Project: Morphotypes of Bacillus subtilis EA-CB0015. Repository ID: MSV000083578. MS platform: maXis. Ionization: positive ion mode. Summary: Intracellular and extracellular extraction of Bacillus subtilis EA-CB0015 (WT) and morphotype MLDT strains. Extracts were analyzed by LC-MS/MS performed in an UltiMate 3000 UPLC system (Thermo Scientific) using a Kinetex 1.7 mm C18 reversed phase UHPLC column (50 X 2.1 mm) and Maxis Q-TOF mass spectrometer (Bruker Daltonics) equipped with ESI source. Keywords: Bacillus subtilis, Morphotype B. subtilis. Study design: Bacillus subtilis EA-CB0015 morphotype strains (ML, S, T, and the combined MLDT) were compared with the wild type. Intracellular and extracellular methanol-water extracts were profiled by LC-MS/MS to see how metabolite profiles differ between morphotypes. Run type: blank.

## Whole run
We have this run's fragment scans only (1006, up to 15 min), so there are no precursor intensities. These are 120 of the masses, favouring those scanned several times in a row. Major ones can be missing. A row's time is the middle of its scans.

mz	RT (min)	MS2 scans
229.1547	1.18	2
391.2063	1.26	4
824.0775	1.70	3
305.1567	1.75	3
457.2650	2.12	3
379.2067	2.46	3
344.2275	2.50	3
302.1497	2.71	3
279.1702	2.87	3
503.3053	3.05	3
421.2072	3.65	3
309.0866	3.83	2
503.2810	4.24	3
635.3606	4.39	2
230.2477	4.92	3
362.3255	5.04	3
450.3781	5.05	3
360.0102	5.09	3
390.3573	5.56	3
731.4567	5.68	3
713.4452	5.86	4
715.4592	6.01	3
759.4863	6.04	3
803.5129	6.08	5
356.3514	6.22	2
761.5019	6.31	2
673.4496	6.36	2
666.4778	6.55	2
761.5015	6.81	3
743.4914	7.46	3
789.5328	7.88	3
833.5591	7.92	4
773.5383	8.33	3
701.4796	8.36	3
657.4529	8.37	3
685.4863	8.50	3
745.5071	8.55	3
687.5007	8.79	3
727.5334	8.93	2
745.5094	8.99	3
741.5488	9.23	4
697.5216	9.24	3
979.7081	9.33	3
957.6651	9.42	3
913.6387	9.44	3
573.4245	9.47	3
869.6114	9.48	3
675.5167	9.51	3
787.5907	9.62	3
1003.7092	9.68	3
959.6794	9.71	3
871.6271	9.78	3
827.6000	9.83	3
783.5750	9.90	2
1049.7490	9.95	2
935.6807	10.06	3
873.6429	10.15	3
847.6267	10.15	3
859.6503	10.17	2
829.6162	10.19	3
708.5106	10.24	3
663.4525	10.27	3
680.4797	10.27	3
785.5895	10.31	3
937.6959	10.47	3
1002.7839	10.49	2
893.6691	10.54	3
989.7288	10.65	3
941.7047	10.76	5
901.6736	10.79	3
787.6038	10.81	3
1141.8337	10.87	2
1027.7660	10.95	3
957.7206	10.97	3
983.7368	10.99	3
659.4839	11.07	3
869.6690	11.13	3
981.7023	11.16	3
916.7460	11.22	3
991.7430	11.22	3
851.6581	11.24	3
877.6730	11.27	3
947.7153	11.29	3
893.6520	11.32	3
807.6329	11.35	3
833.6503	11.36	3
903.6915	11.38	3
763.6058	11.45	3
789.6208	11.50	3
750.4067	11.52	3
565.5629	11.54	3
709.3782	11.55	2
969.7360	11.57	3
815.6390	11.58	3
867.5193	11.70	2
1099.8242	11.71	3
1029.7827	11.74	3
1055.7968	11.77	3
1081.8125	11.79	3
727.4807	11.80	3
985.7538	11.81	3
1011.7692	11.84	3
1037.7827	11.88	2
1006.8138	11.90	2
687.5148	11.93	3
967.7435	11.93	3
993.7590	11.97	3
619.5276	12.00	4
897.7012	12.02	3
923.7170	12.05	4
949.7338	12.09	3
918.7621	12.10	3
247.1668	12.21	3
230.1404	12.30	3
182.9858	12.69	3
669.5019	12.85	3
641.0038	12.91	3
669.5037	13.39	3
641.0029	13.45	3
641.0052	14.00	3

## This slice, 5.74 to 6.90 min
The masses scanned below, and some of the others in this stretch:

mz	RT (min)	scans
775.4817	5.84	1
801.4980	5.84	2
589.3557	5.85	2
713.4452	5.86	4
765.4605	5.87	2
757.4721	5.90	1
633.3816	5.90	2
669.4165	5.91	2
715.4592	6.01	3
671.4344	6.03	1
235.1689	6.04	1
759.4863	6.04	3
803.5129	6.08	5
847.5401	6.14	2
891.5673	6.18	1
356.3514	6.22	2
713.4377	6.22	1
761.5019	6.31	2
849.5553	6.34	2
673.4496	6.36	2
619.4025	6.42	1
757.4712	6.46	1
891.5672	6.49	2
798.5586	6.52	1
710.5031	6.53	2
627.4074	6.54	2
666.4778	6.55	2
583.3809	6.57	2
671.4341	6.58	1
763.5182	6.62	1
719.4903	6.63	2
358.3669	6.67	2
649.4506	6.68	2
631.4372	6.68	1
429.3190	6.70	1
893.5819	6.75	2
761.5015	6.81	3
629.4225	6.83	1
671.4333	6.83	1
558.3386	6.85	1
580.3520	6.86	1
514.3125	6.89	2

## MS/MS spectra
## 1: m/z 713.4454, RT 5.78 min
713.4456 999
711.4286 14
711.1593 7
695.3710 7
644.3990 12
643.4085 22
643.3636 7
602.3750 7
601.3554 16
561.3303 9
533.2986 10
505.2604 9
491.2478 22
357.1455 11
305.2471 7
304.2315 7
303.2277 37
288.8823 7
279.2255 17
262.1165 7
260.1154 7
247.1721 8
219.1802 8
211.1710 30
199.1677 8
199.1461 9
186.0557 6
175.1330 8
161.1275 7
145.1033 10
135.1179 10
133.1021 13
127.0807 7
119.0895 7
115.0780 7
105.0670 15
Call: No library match. No formula scored well. Small ions: 135.1179 C10H15+, 133.1021 C10H13+.

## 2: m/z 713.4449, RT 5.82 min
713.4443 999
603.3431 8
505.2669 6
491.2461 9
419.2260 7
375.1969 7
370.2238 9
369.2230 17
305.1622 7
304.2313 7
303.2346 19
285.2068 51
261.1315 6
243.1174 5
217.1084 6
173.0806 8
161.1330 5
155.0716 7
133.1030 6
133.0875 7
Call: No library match. Candidate ion formulas, none certain: C38H65O12+ 0.39; C36H66NaO12+ 0.12. Small ions: 161.1330 C12H17+.

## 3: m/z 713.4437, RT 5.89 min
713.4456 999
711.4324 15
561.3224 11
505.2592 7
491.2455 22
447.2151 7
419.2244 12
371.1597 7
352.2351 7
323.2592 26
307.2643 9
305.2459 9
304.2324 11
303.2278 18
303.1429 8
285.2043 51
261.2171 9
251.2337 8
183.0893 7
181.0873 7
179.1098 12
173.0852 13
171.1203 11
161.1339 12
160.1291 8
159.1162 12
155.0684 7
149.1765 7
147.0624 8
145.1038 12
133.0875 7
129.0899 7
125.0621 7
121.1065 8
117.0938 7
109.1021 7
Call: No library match. No formula scored well. Small ions: 161.1339 C12H17+, 109.1021 C8H13+.

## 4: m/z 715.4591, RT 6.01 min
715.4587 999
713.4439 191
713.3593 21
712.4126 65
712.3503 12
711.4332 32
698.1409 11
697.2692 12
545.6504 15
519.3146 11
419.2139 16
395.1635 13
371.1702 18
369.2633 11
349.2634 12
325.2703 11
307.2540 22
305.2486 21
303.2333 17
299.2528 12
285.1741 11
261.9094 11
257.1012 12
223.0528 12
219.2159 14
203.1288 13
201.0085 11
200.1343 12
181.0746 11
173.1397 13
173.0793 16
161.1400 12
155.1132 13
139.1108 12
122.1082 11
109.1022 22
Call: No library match. No formula scored well. Small ions: 161.1400 C6H17N4O+, 109.1022 C8H13+.

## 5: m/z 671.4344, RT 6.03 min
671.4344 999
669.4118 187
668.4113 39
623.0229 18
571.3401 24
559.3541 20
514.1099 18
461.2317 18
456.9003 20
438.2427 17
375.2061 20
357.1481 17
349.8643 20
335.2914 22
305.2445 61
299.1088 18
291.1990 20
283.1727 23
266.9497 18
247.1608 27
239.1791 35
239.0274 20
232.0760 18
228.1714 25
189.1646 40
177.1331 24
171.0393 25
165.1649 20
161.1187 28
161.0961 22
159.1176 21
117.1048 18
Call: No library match. No formula scored well. Small ions: 171.0393 C6H7N2O4+, 165.1649 C12H21+, 159.1176 C12H15+.

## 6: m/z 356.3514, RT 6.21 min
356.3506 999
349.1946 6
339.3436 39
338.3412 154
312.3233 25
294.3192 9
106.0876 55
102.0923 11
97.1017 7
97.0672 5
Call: [M+H]+ of C22H45NO2; a weak lead is n-oleyldiethanolamine, CCCCCCCCC=CCCCCCCCCN(CCO)CCO or something close to it. Class: Organonitrogen compounds.

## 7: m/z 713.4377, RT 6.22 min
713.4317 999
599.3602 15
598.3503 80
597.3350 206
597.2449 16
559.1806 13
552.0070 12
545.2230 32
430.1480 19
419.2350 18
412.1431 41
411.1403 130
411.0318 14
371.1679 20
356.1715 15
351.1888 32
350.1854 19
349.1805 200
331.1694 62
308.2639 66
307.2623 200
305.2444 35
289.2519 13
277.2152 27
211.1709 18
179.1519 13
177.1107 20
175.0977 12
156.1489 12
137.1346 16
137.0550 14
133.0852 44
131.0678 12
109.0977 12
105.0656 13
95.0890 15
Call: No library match. No formula scored well. Small ions: 156.1489 C8H18N3+.

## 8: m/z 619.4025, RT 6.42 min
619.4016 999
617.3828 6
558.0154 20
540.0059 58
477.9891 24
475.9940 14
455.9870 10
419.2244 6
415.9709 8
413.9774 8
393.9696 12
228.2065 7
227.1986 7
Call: Tentative composition C30H60NaO11+.

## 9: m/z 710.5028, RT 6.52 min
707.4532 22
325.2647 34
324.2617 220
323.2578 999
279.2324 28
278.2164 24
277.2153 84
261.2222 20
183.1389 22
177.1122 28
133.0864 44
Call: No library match. No formula scored well.

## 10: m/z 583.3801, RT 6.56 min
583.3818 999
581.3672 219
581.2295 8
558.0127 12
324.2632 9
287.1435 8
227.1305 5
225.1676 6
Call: Tentative composition C40H47N4+.

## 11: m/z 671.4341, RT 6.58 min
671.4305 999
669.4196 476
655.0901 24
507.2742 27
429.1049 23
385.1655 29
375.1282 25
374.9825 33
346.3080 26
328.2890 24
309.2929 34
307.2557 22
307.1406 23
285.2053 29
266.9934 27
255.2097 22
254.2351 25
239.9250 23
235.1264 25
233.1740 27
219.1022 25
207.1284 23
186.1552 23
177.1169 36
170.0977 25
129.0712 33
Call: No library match. No formula scored well. Small ions: 170.0977 C12H12N+, 129.0712 C10H9+.

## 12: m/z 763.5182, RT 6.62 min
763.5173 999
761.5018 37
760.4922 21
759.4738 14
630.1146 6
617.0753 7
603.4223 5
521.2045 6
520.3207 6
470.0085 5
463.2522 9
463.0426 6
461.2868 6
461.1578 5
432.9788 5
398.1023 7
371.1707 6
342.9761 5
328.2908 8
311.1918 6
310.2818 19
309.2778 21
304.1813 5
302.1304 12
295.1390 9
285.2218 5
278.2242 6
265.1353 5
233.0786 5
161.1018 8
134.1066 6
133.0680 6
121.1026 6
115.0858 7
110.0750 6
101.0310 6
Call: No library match. No formula scored well. Small ions: 121.1026 C9H13+, 115.0858 C5H11N2O+.

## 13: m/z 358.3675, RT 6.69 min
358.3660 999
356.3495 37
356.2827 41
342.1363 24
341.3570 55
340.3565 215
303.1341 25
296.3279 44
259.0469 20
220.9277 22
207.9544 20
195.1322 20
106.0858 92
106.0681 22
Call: Ion formula C22H48NO2+; adduct and structure open. A better scan would help confirm this.

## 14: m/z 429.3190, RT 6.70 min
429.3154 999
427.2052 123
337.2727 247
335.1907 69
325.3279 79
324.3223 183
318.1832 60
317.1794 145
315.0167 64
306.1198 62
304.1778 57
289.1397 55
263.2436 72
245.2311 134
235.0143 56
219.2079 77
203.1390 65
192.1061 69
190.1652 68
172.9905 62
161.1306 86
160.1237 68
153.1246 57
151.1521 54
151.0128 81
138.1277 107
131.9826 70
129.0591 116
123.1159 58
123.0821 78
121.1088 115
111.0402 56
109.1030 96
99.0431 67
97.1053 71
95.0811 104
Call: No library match. No formula scored well. Small ions: 123.0821 C8H11O+, 109.1030 C8H13+.

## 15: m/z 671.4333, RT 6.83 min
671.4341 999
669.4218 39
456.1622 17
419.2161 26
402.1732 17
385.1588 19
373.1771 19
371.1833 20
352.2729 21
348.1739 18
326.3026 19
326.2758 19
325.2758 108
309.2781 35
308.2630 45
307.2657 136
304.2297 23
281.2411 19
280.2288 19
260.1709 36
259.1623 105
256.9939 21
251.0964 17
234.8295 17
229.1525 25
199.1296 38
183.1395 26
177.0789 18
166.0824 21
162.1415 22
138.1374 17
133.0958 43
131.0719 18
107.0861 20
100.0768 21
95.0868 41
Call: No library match. No formula scored well. Small ions: 107.0861 C8H11+, 95.0868 C7H11+.

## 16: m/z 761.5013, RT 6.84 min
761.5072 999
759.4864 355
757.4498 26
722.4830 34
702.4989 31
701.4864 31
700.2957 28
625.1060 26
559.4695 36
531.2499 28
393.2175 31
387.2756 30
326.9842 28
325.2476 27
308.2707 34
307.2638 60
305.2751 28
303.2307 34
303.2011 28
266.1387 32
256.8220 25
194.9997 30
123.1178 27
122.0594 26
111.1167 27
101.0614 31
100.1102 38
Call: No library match. No formula scored well. Small ions: 123.1178 C9H15+, 111.1167 C8H15+, 101.0614 C5H9O2+.

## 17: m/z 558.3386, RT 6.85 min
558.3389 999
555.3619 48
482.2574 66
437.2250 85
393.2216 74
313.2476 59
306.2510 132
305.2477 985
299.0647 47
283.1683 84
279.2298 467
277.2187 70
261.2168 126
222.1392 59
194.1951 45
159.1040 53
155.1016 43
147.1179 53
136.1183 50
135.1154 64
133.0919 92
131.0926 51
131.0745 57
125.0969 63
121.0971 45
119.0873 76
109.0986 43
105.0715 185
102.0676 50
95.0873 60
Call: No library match. No formula scored well. Small ions: 147.1179 C11H15+, 95.0873 C7H11+.

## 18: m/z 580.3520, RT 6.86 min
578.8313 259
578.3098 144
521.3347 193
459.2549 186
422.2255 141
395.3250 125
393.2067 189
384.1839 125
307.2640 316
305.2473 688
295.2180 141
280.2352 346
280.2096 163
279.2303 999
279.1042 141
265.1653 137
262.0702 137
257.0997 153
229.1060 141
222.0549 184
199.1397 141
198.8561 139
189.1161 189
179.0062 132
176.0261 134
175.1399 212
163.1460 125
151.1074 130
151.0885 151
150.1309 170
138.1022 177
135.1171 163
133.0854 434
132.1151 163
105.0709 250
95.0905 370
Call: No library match. No formula scored well. Small ions: 151.1074 C5H15N2O3+, 135.1171 C10H15+, 105.0709 C8H9+.

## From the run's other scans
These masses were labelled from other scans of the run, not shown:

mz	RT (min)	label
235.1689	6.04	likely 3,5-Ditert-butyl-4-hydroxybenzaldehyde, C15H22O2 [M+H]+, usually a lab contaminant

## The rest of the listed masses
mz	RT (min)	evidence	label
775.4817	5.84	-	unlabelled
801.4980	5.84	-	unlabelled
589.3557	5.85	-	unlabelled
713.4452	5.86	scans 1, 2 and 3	unlabelled
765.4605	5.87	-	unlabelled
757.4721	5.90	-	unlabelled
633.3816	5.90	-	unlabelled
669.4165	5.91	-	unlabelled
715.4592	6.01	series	probably an ethoxylated polymer, one of a series with steps of C2H4O
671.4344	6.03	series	probably an ethoxylated polymer, one of a series with steps of C2H4O
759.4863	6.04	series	probably an ethoxylated polymer, one of a series with steps of C2H4O
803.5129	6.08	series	probably an ethoxylated polymer, one of a series with steps of C2H4O
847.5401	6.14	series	probably an ethoxylated polymer, one of a series with steps of C2H4O
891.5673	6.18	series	probably an ethoxylated polymer, one of a series with steps of C2H4O
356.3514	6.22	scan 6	tentatively n-oleyldiethanolamine or an isomer, C22H45NO2 [M+H]+, usually a lab contaminant
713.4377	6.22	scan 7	unlabelled
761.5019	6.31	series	probably an ethoxylated polymer, one of a series with steps of C2H4O
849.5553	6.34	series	probably an ethoxylated polymer, one of a series with steps of C2H4O
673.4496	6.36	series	probably an ethoxylated polymer, one of a series with steps of C2H4O
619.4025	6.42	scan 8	tentatively C30H60NaO11+
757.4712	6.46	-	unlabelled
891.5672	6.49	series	probably an ethoxylated polymer, one of a series with steps of C2H4O
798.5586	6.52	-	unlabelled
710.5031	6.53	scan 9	unlabelled
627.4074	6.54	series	probably an ethoxylated polymer, one of a series with steps of C2H4O
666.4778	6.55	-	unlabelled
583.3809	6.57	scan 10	tentatively C40H47N4+
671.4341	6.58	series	probably an ethoxylated polymer, one of a series with steps of C2H4O
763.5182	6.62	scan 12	unlabelled
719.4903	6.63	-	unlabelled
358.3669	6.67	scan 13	probably C22H48NO2+
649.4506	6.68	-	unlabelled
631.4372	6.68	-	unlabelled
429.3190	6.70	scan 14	unlabelled
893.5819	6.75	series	probably an ethoxylated polymer, one of a series with steps of C2H4O
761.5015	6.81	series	probably an ethoxylated polymer, one of a series with steps of C2H4O
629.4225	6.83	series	probably an ethoxylated polymer, one of a series with steps of C2H4O
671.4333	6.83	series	probably an ethoxylated polymer, one of a series with steps of C2H4O
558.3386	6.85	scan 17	unlabelled
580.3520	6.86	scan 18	unlabelled
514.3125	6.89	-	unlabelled